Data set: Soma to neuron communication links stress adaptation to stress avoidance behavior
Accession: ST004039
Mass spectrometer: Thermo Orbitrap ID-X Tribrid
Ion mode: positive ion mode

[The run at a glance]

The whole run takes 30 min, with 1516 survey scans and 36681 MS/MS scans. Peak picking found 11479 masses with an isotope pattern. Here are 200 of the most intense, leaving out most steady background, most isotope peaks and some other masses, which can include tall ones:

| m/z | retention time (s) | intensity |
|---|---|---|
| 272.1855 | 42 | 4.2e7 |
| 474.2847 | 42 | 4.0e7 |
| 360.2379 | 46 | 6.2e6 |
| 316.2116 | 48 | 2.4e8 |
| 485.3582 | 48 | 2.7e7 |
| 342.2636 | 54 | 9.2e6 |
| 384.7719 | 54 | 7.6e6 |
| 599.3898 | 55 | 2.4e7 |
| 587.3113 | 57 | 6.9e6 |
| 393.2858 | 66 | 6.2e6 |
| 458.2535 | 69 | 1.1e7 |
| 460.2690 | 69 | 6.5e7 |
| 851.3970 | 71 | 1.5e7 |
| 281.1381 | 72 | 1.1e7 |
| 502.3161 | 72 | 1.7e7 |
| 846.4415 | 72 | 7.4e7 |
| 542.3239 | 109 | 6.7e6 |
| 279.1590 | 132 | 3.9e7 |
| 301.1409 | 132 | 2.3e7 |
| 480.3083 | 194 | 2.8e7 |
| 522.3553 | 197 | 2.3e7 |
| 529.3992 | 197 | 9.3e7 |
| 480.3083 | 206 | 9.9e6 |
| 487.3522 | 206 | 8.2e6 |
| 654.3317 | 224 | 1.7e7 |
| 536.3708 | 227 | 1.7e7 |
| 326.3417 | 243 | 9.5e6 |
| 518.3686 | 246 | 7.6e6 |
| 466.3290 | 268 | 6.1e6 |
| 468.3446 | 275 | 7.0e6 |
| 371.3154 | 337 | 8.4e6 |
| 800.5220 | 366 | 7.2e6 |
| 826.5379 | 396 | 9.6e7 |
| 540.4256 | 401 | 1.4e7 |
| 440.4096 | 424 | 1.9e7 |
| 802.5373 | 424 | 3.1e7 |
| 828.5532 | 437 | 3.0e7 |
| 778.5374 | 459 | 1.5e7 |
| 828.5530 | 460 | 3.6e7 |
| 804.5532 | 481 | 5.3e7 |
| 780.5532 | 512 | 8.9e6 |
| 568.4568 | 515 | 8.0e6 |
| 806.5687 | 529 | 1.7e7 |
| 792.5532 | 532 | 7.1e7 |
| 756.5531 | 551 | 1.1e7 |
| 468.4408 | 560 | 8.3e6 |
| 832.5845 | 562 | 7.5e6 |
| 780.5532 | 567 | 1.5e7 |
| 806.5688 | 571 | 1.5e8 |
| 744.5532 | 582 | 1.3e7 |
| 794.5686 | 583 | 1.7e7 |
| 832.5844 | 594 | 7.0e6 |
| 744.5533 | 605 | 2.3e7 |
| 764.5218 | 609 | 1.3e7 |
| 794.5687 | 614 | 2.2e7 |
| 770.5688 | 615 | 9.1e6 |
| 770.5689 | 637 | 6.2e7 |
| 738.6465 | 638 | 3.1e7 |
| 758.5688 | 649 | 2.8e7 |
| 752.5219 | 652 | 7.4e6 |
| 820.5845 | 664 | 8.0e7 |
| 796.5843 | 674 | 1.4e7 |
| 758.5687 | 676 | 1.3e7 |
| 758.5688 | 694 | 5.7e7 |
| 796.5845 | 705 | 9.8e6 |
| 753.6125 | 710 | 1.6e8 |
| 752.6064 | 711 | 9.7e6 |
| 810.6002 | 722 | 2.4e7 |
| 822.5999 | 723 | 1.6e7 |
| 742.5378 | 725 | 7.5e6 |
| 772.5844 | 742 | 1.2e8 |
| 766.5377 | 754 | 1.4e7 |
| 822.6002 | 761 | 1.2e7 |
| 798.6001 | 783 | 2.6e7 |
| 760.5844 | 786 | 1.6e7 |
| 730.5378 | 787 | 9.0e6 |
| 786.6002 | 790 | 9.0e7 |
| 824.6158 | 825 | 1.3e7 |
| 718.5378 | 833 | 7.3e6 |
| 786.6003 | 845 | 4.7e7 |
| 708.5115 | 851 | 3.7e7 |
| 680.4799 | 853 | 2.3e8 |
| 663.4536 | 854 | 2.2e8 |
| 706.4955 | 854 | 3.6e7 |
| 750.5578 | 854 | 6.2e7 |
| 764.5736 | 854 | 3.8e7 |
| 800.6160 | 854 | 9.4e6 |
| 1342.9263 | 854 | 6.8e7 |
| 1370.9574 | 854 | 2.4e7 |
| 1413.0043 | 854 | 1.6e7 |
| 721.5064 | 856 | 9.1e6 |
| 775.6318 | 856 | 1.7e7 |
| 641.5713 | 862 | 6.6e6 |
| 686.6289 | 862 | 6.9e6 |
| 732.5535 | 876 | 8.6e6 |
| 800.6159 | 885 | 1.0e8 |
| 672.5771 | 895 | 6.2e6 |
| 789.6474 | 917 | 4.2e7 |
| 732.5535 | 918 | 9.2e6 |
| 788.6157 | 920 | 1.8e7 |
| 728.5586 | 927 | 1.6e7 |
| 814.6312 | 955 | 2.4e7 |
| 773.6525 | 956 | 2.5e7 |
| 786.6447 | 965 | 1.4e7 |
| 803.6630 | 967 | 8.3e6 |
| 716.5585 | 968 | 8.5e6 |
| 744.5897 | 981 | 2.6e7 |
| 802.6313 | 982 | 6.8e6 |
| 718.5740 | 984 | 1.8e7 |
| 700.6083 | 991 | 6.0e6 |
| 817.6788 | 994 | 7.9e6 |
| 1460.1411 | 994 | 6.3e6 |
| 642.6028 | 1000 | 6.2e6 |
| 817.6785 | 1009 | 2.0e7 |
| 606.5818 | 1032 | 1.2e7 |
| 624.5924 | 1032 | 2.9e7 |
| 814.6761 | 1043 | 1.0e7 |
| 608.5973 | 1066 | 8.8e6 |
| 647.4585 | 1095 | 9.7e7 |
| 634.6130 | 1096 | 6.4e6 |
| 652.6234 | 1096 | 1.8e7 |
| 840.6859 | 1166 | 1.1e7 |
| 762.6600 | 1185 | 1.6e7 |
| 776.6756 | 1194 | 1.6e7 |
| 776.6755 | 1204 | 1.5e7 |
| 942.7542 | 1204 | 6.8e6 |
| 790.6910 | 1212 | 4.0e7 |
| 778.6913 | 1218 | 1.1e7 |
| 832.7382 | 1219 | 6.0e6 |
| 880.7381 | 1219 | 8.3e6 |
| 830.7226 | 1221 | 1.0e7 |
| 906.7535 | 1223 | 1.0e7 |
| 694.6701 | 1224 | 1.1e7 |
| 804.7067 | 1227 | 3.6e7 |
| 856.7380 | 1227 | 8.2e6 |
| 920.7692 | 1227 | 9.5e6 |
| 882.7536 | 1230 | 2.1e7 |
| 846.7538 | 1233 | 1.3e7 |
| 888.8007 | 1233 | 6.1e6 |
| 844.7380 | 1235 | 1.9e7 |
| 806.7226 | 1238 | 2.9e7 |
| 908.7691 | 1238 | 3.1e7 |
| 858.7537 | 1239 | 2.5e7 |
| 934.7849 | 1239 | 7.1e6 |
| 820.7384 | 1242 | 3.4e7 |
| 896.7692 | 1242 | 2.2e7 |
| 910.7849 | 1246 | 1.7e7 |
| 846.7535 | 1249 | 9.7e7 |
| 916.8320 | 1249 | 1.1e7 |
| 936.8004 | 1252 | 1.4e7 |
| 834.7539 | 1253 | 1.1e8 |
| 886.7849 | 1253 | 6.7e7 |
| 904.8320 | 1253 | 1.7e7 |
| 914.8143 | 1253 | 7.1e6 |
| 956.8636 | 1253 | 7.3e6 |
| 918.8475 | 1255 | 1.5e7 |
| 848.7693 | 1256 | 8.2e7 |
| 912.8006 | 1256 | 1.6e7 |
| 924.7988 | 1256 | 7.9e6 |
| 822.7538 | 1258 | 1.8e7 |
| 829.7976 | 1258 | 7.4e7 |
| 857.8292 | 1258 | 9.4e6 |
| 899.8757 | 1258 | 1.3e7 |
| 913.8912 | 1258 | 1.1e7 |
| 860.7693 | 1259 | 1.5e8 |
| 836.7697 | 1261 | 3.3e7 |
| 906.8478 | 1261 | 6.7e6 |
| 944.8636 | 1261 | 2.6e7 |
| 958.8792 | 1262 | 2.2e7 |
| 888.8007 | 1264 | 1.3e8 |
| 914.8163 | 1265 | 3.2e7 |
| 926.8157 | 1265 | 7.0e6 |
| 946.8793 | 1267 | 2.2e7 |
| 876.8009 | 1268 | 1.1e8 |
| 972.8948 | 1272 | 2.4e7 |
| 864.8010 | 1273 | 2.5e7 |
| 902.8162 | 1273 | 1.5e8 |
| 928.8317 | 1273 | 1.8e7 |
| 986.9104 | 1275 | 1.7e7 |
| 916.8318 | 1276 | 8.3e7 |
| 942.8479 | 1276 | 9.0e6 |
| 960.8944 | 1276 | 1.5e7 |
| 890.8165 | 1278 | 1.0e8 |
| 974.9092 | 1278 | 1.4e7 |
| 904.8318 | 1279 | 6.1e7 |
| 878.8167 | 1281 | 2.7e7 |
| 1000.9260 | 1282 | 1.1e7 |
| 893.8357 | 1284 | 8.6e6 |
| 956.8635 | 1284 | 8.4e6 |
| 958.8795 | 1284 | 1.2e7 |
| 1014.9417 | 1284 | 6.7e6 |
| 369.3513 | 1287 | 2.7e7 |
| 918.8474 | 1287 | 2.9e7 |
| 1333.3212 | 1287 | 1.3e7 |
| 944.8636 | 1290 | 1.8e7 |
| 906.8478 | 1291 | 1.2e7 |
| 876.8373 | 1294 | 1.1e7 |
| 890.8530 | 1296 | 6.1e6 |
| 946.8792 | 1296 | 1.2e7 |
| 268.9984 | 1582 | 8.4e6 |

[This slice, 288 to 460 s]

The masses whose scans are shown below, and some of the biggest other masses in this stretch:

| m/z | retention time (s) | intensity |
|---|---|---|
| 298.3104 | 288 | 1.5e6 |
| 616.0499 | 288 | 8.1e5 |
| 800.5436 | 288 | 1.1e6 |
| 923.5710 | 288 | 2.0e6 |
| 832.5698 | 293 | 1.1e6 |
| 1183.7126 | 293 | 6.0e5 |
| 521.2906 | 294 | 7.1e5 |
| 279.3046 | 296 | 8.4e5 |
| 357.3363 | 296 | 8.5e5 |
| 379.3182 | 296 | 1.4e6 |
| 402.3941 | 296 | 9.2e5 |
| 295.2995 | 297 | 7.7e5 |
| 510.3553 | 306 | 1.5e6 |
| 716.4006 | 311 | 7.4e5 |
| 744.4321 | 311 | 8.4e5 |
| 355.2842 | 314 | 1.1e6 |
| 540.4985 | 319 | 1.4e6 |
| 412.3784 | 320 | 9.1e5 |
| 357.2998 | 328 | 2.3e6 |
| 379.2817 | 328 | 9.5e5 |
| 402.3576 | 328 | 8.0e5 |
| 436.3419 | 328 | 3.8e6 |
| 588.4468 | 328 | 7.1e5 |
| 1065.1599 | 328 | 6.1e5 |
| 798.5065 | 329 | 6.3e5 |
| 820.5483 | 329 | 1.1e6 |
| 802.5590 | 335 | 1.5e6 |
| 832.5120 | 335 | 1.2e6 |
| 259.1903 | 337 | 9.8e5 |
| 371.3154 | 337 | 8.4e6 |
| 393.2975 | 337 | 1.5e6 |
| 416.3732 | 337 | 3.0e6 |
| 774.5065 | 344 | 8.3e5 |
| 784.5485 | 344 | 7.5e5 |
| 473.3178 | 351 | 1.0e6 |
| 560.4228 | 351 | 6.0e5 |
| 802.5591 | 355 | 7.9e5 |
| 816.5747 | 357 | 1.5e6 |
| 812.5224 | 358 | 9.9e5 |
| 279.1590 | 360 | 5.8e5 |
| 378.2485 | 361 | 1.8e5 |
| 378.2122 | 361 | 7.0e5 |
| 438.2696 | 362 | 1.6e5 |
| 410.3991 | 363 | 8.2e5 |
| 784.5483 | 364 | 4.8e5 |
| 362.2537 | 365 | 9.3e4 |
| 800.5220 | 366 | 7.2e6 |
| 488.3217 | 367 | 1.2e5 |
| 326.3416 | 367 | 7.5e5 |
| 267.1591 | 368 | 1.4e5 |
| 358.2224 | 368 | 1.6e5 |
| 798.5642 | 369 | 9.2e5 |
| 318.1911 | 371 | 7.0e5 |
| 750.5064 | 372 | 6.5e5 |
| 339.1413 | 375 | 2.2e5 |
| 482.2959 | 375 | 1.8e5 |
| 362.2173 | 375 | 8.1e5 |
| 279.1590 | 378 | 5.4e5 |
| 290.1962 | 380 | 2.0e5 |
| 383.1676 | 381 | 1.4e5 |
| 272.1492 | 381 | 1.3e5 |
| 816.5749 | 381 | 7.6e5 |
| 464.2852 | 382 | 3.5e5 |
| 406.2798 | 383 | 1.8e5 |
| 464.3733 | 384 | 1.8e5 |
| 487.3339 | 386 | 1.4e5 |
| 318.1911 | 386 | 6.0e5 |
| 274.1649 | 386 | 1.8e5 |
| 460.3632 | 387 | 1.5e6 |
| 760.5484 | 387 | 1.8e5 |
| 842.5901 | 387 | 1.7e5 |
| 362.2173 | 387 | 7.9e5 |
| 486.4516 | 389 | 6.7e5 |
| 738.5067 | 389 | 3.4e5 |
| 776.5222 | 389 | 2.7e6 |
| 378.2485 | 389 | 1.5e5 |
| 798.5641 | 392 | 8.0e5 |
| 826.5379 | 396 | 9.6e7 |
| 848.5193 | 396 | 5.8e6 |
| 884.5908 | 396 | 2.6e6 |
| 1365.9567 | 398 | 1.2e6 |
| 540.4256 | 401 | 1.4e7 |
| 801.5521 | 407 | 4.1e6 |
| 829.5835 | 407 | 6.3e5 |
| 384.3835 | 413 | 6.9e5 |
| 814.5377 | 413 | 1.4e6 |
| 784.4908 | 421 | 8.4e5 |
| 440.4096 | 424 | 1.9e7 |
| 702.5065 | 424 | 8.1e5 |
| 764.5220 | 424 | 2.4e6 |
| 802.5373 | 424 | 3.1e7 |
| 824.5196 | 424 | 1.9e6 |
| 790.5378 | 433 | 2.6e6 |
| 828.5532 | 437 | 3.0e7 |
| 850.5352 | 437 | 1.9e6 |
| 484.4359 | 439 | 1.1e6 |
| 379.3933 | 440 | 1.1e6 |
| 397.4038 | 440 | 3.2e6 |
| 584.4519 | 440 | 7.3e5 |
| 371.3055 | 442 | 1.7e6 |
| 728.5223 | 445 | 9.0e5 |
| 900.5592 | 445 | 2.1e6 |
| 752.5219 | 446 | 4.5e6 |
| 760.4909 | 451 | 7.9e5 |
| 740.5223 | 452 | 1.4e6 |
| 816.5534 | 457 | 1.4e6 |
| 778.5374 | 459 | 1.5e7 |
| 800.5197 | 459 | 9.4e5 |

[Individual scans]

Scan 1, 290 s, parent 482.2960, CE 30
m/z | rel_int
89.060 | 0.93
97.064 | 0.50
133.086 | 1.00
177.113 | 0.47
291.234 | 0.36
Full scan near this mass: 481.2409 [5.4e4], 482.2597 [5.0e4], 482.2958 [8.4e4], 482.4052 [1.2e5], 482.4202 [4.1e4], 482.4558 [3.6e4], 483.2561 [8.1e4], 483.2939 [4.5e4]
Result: Ion formula C22H44NO10+; adduct and structure open. A better scan would help confirm this. Estimated probability 0.95. The spectrum may be mixed.
Peaks:
- 133.086: C6H13O3+
- 97.064: C6H9O+
- 89.060: C4H9O2+

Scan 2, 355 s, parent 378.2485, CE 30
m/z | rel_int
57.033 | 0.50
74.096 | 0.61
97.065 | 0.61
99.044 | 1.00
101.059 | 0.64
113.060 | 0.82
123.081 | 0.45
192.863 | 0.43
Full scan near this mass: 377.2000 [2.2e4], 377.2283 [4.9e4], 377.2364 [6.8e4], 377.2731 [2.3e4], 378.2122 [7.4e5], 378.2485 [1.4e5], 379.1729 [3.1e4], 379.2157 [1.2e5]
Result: Ion formula C18H36NO7+; adduct and structure open. Estimated probability 0.90.
Peaks:
- 123.081: C8H11O+
- 113.060: C6H9O2+
- 101.059: C5H9O2+
- 99.044: C5H7O2+
- 97.065: C6H9O+
- 57.033: C3H5O+

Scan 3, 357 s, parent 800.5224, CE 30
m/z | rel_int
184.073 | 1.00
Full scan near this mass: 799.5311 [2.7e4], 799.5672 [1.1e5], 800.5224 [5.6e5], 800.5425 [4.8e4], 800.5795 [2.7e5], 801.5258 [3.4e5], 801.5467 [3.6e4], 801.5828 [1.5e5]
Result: Ion C46H75NO8P+, likely [M+H]+ of C46H74NO8P; structure open. Estimated probability 0.96. Likely class: Glycerophospholipids.
Peaks:
- 184.073: C5H15NO4P+

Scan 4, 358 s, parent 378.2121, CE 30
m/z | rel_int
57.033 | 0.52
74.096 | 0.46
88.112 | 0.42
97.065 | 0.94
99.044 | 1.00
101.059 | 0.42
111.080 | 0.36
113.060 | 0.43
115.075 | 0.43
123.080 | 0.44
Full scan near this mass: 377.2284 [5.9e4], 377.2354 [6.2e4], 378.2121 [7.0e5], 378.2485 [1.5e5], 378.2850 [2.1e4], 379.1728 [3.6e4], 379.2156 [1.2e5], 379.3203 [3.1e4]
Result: Ion formula C17H32NO8+; adduct and structure open. Estimated probability 0.91.
Peaks:
- 123.080: C8H11O+
- 115.075: C6H11O2+
- 113.060: C6H9O2+
- 111.080: C7H11O+
- 101.059: C5H9O2+
- 99.044: C5H7O2+
- 97.065: C6H9O+
- 57.033: C3H5O+

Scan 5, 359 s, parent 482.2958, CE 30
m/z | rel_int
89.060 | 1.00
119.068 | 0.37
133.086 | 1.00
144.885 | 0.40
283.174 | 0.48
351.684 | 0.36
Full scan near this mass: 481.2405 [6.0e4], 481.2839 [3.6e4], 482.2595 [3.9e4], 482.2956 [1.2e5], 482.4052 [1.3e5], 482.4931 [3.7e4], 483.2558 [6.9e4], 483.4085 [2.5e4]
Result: Ion formula C22H44NO10+; adduct and structure open. Estimated probability 0.97.
Peaks:
- 283.174: C12H27O7+
- 133.086: C6H13O3+
- 89.060: C4H9O2+

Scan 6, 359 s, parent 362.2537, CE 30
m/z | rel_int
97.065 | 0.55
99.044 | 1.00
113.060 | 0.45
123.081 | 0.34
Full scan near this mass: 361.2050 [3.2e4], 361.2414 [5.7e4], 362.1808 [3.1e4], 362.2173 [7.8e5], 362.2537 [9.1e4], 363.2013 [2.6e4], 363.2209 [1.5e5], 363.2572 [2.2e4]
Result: Ion formula C18H36NO6+; adduct and structure open. Estimated probability 0.93.
Peaks:
- 113.060: C6H9O2+
- 99.044: C5H7O2+
- 97.065: C6H9O+

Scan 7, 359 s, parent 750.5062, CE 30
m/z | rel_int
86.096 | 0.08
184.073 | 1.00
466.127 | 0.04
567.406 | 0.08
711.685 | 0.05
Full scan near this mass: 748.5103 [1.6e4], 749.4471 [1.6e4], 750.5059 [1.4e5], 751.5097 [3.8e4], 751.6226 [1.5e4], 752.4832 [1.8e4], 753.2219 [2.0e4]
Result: Lipid: PC 34:6 (C42H72NO8P, [M+H]+).
Peaks:
- 184.073: C5H15NO4P+
- 86.096: C5H12N+

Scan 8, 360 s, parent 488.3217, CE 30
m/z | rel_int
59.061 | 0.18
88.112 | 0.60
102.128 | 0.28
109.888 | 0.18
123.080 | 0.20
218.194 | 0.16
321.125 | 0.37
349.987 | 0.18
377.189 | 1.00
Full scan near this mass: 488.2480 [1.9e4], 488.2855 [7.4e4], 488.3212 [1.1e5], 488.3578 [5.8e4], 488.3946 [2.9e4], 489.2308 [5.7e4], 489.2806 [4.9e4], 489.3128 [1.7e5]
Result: Small ions: 123.080 C8H11O+, 102.128 C6H16N+, 88.112 C5H14N+, 59.061 C2H7N2+. Formula: undetermined. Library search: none. The spectrum may be mixed.

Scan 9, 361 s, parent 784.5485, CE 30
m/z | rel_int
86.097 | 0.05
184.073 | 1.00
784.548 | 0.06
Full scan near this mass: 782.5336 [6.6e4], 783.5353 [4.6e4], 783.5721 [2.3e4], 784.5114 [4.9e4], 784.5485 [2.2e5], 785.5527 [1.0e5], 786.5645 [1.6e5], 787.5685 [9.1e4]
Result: Best ion formula, uncertain: C43H79NO9P+.
Peaks:
- 784.548: C43H79NO9P+ (precursor)
- 184.073: C5H15NO4P+
- 86.097: C5H12N+

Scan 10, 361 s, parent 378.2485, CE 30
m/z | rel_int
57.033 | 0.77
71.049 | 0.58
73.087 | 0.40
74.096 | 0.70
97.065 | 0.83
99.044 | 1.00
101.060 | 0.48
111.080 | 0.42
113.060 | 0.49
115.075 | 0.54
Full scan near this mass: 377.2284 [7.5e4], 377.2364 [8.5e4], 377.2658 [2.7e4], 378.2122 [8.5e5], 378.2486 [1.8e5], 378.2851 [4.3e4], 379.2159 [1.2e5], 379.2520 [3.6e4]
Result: Ion formula C18H36NO7+; adduct and structure open. Estimated probability 0.90.
Peaks:
- 115.075: C6H11O2+
- 113.060: C6H9O2+
- 111.080: C7H11O+
- 101.060: C5H9O2+
- 99.044: C5H7O2+
- 97.065: C6H9O+
- 71.049: C4H7O+
- 57.033: C3H5O+

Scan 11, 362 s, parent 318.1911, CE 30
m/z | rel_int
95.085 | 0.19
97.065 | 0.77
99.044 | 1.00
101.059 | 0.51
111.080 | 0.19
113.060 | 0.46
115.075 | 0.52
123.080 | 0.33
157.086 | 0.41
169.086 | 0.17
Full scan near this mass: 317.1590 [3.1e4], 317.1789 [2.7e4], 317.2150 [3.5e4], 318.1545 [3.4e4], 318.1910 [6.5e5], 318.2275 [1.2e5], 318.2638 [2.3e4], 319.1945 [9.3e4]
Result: Ion formula C15H28NO6+; adduct and structure open. Estimated probability 0.94.
Peaks:
- 169.086: C9H13O3+
- 157.086: C8H13O3+
- 123.080: C8H11O+
- 115.075: C6H11O2+
- 113.060: C6H9O2+
- 111.080: C7H11O+
- 101.059: C5H9O2+
- 99.044: C5H7O2+
- 97.065: C6H9O+
- 95.085: C7H11+

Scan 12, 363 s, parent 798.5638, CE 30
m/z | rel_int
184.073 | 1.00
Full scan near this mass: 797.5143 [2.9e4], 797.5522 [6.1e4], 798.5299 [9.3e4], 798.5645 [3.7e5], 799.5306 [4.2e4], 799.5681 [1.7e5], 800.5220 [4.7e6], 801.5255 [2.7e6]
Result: [M+H]+ of PC 36:4;O, C44H80NO9P. Estimated probability 0.98.
Peaks:
- 184.073: C5H15NO4P+

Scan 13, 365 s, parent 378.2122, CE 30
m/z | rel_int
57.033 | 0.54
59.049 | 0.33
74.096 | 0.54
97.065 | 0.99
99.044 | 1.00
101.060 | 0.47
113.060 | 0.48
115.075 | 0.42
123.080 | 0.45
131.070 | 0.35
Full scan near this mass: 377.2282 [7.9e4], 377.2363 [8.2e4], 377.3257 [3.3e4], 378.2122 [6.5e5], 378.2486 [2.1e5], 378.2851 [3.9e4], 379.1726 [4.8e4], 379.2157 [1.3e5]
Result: Ion formula C17H32NO8+; adduct and structure open. Estimated probability 0.91.
Peaks:
- 131.070: C6H11O3+
- 123.080: C8H11O+
- 115.075: C6H11O2+
- 113.060: C6H9O2+
- 101.060: C5H9O2+
- 99.044: C5H7O2+
- 97.065: C6H9O+
- 59.049: C3H7O+
- 57.033: C3H5O+

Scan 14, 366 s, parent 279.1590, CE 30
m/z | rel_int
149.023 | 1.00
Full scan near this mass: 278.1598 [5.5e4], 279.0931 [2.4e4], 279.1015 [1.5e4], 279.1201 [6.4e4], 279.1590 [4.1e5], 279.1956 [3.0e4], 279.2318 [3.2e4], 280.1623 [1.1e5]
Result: Ion formula C16H23O4+; adduct and structure open. Estimated probability 0.95. Likely class: Benzene and substituted derivatives.
Chance of each structure for C16H22O4 [M+H]+:
- Dibutyl phthalate, CCCCOC(=O)c1ccccc1C(=O)OCCCC (0.26)
- Diisobutyl phthalate, CC(C)COC(=O)c1ccccc1C(=O)OCC(C)C (0.06)
- Octyl hydrogen phthalate, CCCCCCCCOC(=O)c1ccccc1C(=O)O (0.05)
- none of these (0.63)
Peaks:
- 149.023: C8H5O3+

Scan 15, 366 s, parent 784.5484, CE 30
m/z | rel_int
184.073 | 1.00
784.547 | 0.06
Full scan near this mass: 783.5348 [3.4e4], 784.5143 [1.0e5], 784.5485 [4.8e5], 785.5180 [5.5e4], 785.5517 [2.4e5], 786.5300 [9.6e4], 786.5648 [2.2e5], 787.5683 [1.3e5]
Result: Best ion formula, uncertain: C43H79NO9P+.
Peaks:
- 784.547: C43H79NO9P+ (precursor)
- 184.073: C5H15NO4P+

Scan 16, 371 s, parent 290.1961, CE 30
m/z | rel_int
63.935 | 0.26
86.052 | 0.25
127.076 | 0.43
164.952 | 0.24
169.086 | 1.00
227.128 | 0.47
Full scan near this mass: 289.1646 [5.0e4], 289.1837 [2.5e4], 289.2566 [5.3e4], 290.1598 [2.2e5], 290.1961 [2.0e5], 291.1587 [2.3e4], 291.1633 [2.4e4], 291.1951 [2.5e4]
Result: Best ion formula, uncertain: C14H28NO5+. A better scan would help confirm this. Some main peaks are unassigned, so the spectrum may be mixed. The spectrum may be mixed.

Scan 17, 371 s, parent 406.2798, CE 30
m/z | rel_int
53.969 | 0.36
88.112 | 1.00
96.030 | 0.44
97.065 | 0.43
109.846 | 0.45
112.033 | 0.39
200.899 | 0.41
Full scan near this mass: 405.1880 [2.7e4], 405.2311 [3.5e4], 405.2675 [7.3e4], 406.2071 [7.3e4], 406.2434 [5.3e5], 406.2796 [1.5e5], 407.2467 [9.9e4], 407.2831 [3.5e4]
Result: Best ion formula, uncertain: C20H40NO7+. A better scan would help confirm this. The spectrum may be mixed.

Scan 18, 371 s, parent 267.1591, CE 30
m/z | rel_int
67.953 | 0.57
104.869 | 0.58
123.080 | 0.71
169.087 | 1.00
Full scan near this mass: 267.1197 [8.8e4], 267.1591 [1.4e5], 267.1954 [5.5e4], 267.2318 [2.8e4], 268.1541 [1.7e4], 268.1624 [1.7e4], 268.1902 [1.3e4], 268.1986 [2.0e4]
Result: Ion formula C15H23O4+; adduct and structure open. A better scan would help confirm this. Estimated probability 0.97. The spectrum may be mixed.
Peaks:
- 169.087: C9H13O3+ loss of C6H10O
- 123.080: C8H11O+

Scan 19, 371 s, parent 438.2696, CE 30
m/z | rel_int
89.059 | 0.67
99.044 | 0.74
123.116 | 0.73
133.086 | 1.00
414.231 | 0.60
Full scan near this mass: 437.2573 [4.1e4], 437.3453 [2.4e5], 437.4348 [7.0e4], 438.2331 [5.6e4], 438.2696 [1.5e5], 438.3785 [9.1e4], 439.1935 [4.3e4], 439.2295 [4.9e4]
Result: Best ion formula, uncertain: C20H40NO9+. The call may need more than this one scan. Estimated probability 0.76. The spectrum may be mixed.
Peaks:
- 133.086: C6H13O3+
- 123.116: C9H15+
- 99.044: C5H7O2+
- 89.059: C4H9O2+

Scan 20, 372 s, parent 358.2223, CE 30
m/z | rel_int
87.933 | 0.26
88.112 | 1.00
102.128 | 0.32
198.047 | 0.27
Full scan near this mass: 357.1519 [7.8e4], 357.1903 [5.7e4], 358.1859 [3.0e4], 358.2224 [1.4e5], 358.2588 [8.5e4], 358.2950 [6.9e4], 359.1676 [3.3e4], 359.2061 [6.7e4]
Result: Best ion formula, uncertain: C18H32NO6+. A better scan would help confirm this. Estimated probability 0.75. The spectrum may be mixed.
Peaks:
- 102.128: C6H16N+
- 88.112: C5H14N+

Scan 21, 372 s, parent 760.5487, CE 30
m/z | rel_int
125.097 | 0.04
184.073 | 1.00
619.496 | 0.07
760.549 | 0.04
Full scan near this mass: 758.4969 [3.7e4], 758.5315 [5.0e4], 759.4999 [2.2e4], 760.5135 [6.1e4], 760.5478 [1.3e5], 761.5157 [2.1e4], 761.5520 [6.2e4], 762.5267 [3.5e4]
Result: Best ion formula, uncertain: C41H79NO9P+. Estimated probability 0.71.
Peaks:
- 760.549: C41H79NO9P+ (precursor)
- 184.073: C5H15NO4P+
- 125.097: C8H13O+

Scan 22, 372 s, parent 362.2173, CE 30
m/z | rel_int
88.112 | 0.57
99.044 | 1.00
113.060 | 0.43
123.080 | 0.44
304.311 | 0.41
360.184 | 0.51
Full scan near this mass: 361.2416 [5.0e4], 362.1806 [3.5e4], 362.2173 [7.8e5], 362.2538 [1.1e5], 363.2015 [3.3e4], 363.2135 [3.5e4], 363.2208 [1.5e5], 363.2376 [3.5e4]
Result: Best ion formula, uncertain: C17H32NO7+. A better scan would help confirm this. Estimated probability 0.84.
Peaks:
- 123.080: C8H11O+
- 113.060: C6H9O2+
- 99.044: C5H7O2+

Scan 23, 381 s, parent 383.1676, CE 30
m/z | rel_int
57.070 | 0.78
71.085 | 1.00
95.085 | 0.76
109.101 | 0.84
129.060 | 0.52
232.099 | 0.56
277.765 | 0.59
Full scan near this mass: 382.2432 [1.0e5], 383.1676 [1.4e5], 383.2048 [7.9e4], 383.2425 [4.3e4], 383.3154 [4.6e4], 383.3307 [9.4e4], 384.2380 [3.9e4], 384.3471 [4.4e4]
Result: Ion formula C17H28NaO8+; adduct and structure open. This ion alone may not settle the call. Estimated probability 0.93.
Peaks:
- 109.101: C8H13+
- 95.085: C7H11+
- 71.085: C5H11+
- 57.070: C4H9+

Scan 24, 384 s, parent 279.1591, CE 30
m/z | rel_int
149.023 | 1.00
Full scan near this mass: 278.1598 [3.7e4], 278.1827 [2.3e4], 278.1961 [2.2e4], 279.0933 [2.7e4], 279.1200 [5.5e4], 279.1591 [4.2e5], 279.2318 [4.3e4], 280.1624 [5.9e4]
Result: Ion formula C16H23O4+; adduct and structure open. Estimated probability 1.00.
Chance of each structure for C16H22O4 [M+H]+:
- Dibutyl phthalate, CCCCOC(=O)c1ccccc1C(=O)OCCCC (0.26)
- Diisobutyl phthalate, CC(C)COC(=O)c1ccccc1C(=O)OCC(C)C (0.10)
- Octyl hydrogen phthalate, CCCCCCCCOC(=O)c1ccccc1C(=O)O (0.08)
- none of these (0.56)
Peaks:
- 149.023: C8H5O3+

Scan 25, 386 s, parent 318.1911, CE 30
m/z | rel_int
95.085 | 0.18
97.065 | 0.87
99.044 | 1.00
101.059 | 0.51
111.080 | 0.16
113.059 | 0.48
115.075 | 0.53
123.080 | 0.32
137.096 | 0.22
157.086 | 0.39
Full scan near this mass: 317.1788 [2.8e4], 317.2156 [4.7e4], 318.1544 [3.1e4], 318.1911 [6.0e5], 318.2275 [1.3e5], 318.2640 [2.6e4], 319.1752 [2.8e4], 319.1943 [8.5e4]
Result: Ion formula C15H28NO6+; adduct and structure open. Estimated probability 0.94.
Peaks:
- 157.086: C8H13O3+
- 137.096: C9H13O+
- 123.080: C8H11O+
- 115.075: C6H11O2+
- 113.059: C6H9O2+
- 111.080: C7H11O+
- 101.059: C5H9O2+
- 99.044: C5H7O2+
- 97.065: C6H9O+
- 95.085: C7H11+

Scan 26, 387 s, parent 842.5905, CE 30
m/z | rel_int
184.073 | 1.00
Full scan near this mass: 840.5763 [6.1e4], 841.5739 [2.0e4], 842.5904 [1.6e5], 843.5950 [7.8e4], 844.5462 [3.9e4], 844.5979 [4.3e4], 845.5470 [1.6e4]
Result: Ion formula C46H85NO10P+; adduct and structure open. Estimated probability 0.96.
Peaks:
- 184.073: C5H15NO4P+

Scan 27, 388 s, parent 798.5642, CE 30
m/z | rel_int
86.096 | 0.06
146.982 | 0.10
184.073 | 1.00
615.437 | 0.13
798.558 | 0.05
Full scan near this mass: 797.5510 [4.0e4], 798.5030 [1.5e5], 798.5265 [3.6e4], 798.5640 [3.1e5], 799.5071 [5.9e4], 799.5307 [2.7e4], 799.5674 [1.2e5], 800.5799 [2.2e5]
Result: [M+H]+ of PC 36:4;O, C44H80NO9P. Estimated probability 0.95.
Peaks:
- 798.558: C44H81NO9P+ (precursor)
- 615.437: C34H64O7P+
- 184.073: C5H15NO4P+
- 86.096: C5H12N+

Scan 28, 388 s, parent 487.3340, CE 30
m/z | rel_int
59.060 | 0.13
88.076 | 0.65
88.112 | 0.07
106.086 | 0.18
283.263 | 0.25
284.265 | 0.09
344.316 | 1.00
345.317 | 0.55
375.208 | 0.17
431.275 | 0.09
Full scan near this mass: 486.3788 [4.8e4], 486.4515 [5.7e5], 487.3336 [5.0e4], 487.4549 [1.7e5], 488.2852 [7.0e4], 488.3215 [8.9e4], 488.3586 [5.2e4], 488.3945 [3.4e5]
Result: Small ions: 106.086 C4H12NO2+, 88.112 C5H14N+, 88.076 C4H10NO+, 59.060 C2H7N2+. Formula: undetermined. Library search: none. The spectrum may be mixed.

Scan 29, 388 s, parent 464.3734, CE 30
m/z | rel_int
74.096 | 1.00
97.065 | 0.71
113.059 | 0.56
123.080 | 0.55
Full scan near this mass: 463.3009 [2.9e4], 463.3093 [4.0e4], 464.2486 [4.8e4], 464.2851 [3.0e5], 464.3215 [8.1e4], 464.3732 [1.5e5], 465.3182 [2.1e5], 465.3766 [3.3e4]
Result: Ion formula C28H50NO4+; adduct and structure open. Estimated probability 0.90.
Peaks:
- 123.080: C8H11O+
- 113.059: C6H9O2+
- 97.065: C6H9O+

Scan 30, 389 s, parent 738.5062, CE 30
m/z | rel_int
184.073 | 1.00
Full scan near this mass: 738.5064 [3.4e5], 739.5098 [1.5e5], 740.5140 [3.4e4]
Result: Ion formula C41H73NO8P+; adduct and structure open. Estimated probability 0.99. Likely class: Glycerophospholipids.
Peaks:
- 184.073: C5H15NO4P+

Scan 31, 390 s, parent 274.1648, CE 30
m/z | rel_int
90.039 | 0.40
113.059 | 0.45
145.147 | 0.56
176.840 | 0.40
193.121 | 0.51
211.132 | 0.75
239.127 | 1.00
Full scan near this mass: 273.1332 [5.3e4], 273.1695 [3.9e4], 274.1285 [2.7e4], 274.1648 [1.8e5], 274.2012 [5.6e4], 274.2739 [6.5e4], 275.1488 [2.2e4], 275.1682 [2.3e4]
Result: Ion formula C13H24NO5+; adduct and structure open. Estimated probability 0.99.
Peaks:
- 239.127: C13H19O4+ loss of H2O + NH3
- 211.132: C12H19O3+ loss of CH5NO2
- 193.121: C12H17O2+
- 113.059: C6H9O2+

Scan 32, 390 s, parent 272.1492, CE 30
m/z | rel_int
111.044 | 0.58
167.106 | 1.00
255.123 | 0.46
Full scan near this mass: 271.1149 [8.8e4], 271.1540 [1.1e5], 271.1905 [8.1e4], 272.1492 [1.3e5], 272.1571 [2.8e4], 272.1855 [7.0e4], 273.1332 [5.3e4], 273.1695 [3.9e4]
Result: Ion C13H22NO5+, likely [M+NH4]+ of C13H18O5; structure open. Estimated probability 0.93.
Peaks:
- 255.123: C13H19O5+ loss of NH3
- 167.106: C10H15O2+
- 111.044: C6H7O2+

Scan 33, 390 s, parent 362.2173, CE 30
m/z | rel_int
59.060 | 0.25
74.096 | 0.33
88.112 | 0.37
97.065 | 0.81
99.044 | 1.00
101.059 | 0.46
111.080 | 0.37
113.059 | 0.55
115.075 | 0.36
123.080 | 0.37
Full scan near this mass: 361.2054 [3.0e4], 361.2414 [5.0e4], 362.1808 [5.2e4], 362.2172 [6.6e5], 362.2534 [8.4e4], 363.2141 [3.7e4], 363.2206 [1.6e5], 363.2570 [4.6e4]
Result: Ion formula C17H32NO7+; adduct and structure open. Estimated probability 0.98.
Peaks:
- 123.080: C8H11O+
- 115.075: C6H11O2+
- 113.059: C6H9O2+
- 111.080: C7H11O+
- 101.059: C5H9O2+
- 99.044: C5H7O2+
- 97.065: C6H9O+

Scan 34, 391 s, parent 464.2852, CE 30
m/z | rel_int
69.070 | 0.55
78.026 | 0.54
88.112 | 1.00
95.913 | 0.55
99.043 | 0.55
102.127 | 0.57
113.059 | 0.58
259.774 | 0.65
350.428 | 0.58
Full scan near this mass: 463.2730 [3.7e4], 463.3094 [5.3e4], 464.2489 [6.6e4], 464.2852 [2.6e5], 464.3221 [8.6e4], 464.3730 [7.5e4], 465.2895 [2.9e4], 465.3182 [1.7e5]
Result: Ion formula C22H42NO9+; adduct and structure open. This ion alone may not settle the call. Estimated probability 0.92.
Peaks:
- 113.059: C6H9O2+
- 102.127: C6H16N+
- 99.043: C5H7O2+
- 88.112: C5H14N+
- 69.070: C5H9+

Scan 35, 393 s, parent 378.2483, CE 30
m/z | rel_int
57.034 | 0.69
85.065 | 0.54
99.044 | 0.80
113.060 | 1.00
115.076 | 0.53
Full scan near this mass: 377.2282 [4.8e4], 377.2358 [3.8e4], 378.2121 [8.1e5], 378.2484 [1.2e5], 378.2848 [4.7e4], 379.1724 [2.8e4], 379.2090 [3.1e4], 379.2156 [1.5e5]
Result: Ion formula C18H36NO7+; adduct and structure open. Estimated probability 0.94.
Peaks:
- 115.076: C6H11O2+
- 113.060: C6H9O2+
- 99.044: C5H7O2+
- 85.065: C5H9O+
- 57.034: C3H5O+

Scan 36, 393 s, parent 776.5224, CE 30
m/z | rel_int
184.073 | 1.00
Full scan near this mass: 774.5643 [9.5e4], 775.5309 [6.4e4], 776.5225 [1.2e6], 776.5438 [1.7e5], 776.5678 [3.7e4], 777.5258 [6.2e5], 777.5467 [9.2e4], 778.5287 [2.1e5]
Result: phosphatidylcholine; PC 36:7; C44H74NO8P; [M+H]+.
Peaks:
- 184.073: C5H15NO4P+

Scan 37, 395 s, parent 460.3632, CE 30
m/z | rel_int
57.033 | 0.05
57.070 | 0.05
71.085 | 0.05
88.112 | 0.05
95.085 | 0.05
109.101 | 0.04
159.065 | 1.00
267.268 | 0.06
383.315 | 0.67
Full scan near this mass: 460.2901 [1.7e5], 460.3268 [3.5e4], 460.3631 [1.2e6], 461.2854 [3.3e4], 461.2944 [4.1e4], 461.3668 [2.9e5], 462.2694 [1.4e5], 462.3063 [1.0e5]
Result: Ion formula C25H50NO6+; adduct and structure open. Estimated probability 0.99. Likely class: Glycerolipids.
Peaks:
- 383.315: C23H43O4+ loss of C2H7NO2
- 267.268: C18H35O+
- 159.065: C7H11O4+
- 109.101: C8H13+
- 95.085: C7H11+
- 71.085: C5H11+
- 57.070: C4H9+
- 57.033: C3H5O+

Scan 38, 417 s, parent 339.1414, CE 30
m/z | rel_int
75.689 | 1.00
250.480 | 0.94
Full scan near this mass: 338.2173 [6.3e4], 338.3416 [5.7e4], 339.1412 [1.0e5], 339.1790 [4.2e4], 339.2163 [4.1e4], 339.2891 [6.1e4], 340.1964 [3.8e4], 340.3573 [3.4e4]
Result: Ion formula C15H24NaO7+; adduct and structure open. This ion alone may not settle the call. The spectrum may be mixed.

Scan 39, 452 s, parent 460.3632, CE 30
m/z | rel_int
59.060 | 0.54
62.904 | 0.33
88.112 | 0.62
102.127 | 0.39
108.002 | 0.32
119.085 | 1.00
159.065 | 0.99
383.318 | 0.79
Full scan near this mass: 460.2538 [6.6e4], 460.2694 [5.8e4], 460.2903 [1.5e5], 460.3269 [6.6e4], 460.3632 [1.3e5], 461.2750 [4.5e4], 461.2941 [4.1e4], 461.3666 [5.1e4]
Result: Ion formula C25H50NO6+; adduct and structure open. Estimated probability 0.96.
Peaks:
- 159.065: C7H11O4+
- 119.085: C9H11+

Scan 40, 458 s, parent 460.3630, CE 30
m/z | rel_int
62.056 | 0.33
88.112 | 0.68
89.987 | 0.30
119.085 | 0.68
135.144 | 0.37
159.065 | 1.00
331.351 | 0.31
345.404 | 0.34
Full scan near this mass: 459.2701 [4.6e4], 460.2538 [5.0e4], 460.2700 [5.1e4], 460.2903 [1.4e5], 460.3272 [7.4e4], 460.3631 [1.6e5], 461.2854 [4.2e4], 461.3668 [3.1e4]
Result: Ion formula C25H50NO6+; adduct and structure open. A better scan would help confirm this. Estimated probability 0.95. The spectrum may be mixed.
Peaks:
- 159.065: C7H11O4+
- 119.085: C9H11+

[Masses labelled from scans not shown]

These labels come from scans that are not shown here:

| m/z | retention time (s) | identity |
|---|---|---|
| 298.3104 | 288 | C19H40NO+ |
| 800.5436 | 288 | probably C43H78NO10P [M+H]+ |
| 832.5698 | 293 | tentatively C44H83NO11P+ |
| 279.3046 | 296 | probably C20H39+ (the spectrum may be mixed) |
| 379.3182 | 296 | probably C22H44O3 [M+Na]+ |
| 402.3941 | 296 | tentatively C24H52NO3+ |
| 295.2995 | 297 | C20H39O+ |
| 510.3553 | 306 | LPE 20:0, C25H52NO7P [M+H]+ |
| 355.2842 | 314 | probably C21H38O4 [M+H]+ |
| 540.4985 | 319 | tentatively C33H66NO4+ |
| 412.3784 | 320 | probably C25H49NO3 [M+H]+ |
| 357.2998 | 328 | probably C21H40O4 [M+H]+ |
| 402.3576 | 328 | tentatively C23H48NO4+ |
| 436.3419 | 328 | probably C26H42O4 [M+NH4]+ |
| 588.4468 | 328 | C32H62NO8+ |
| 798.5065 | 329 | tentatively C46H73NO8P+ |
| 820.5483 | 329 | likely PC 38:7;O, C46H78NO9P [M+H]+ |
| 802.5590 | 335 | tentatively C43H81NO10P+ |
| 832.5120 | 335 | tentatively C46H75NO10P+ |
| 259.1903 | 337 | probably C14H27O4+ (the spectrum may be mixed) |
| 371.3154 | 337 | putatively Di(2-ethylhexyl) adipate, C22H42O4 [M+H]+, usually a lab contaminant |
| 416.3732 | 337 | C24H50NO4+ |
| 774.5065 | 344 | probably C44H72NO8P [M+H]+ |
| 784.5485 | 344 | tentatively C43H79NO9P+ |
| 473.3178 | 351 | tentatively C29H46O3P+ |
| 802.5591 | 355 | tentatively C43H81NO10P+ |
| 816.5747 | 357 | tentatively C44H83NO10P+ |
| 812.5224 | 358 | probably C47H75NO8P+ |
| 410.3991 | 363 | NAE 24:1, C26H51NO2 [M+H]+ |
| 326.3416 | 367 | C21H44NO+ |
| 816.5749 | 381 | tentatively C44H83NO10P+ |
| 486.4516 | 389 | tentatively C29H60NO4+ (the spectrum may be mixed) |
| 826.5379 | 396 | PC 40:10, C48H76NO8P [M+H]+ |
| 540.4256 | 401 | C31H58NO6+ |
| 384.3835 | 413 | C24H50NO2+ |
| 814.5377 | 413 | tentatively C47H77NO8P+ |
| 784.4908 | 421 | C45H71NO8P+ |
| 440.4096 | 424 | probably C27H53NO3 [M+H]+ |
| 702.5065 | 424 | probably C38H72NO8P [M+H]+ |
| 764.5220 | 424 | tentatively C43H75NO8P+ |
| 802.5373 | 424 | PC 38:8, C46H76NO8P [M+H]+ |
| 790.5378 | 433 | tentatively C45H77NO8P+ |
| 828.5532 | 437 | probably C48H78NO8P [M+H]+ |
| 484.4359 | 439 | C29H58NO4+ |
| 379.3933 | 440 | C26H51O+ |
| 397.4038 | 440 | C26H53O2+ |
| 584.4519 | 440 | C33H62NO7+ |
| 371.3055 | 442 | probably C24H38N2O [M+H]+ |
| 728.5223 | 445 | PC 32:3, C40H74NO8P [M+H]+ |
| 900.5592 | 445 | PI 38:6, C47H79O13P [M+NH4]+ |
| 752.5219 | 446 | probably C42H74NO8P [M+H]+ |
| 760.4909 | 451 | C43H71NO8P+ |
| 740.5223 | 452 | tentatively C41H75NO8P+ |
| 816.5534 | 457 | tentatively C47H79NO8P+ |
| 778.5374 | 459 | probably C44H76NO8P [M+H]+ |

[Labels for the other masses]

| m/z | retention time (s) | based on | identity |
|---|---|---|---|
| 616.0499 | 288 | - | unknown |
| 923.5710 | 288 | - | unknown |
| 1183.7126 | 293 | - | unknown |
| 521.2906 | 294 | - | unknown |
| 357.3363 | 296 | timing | probably [M+H]+ of the molecule that gives 379.3182 (C22H44O3) |
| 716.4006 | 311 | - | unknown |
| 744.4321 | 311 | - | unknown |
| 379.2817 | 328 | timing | probably [M+Na]+ of the molecule that gives 357.2998 (C21H40O4) |
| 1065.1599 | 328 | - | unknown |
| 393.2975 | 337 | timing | probably [M+Na]+ of the molecule that gives 371.3154 (putatively Di(2-ethylhexyl) adipate), usually a lab contaminant |
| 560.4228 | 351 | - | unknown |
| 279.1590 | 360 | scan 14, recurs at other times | C16H23O4+ (perhaps background, or a peak's tail) |
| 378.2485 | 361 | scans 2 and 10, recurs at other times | C18H36NO7+ (perhaps background, or a peak's tail) |
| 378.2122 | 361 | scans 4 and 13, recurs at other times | C17H32NO8+ (perhaps background, or a peak's tail) |
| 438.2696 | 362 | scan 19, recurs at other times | tentatively C20H40NO9+ (the spectrum may be mixed) (perhaps background, or a peak's tail) |
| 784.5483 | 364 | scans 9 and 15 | tentatively C43H79NO9P+ |
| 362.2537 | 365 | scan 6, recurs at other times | C18H36NO6+ (perhaps background, or a peak's tail) |
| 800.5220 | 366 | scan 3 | probably C46H74NO8P [M+H]+ |
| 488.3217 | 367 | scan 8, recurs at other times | unknown (perhaps background, or a peak's tail) |
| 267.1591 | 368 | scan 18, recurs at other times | probably C15H23O4+ (the spectrum may be mixed) (perhaps background, or a peak's tail) |
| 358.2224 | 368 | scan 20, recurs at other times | tentatively C18H32NO6+ (the spectrum may be mixed) (perhaps background, or a peak's tail) |
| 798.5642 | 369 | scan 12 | PC 36:4;O, C44H80NO9P [M+H]+ |
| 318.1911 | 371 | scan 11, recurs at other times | C15H28NO6+ (perhaps background, or a peak's tail) |
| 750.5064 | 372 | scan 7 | PC 34:6, C42H72NO8P [M+H]+ |
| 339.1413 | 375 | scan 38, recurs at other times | probably C15H24NaO7+ (the spectrum may be mixed) (perhaps background, or a peak's tail) |
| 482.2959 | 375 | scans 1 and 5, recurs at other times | probably C22H44NO10+ (the spectrum may be mixed) (perhaps background, or a peak's tail) |
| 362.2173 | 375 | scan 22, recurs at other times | tentatively C17H32NO7+ (perhaps background, or a peak's tail) |
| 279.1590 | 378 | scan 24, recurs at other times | C16H23O4+ (perhaps background, or a peak's tail) |
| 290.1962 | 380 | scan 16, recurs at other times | tentatively C14H28NO5+ (the spectrum may be mixed) (perhaps background, or a peak's tail) |
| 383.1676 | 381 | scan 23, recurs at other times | probably C17H28NaO8+ (perhaps background, or a peak's tail) |
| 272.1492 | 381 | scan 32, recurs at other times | probably C13H18O5 [M+NH4]+ (perhaps background, or a peak's tail) |
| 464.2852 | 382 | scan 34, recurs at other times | probably C22H42NO9+ (perhaps background, or a peak's tail) |
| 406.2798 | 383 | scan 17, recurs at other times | tentatively C20H40NO7+ (the spectrum may be mixed) (perhaps background, or a peak's tail) |
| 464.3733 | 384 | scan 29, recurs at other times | C28H50NO4+ (perhaps background, or a peak's tail) |
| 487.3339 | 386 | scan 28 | unknown |
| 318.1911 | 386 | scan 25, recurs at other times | C15H28NO6+ (perhaps background, or a peak's tail) |
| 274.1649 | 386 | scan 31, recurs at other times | C13H24NO5+ (perhaps background, or a peak's tail) |
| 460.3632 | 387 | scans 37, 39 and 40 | C25H50NO6+ |
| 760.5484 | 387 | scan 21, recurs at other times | tentatively C41H79NO9P+ (perhaps background, or a peak's tail) |
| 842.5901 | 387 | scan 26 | C46H85NO10P+ |
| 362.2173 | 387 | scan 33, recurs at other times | C17H32NO7+ (perhaps background, or a peak's tail) |
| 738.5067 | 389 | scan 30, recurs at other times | C41H73NO8P+ (perhaps background, or a peak's tail) |
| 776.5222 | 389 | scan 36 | PC 36:7, C44H74NO8P [M+H]+ |
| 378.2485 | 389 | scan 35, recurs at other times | C18H36NO7+ (perhaps background, or a peak's tail) |
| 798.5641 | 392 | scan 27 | PC 36:4;O, C44H80NO9P [M+H]+ |
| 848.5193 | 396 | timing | probably [M+Na]+ of the molecule that gives 826.5379 (PC 40:10) |
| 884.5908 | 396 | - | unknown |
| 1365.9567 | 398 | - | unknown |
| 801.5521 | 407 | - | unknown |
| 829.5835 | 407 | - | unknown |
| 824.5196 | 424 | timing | probably [M+Na]+ of the molecule that gives 802.5373 (PC 38:8) |
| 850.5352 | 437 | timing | probably [M+Na]+ of the molecule that gives 828.5532 (C48H78NO8P) |
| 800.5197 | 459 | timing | probably [M+Na]+ of the molecule that gives 778.5374 (C44H76NO8P) |

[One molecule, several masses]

- At 296 s, 2 masses probably come from one molecule, C22H44O3: 379.3182 [M+Na]+ and 357.3363 [M+H]+.
- At 328 s, 2 masses probably come from one molecule, C21H40O4: 357.2998 [M+H]+ and 379.2817 [M+Na]+.
- At 337 s, 2 masses probably come from one molecule, putatively Di(2-ethylhexyl) adipate (C22H42O4), usually a lab contaminant: 371.3154 [M+H]+ and 393.2975 [M+Na]+.
- At 396 s, 2 masses probably come from one molecule, PC 40:10 (C48H76NO8P): 826.5379 [M+H]+ and 848.5193 [M+Na]+.
- At 424 s, 2 masses probably come from one molecule, PC 38:8 (C46H76NO8P): 802.5373 [M+H]+ and 824.5196 [M+Na]+.
- At 437 s, 2 masses probably come from one molecule, C48H78NO8P: 828.5532 [M+H]+ and 850.5352 [M+Na]+.
- At 459 s, 2 masses probably come from one molecule, C44H76NO8P: 778.5374 [M+H]+ and 800.5197 [M+Na]+.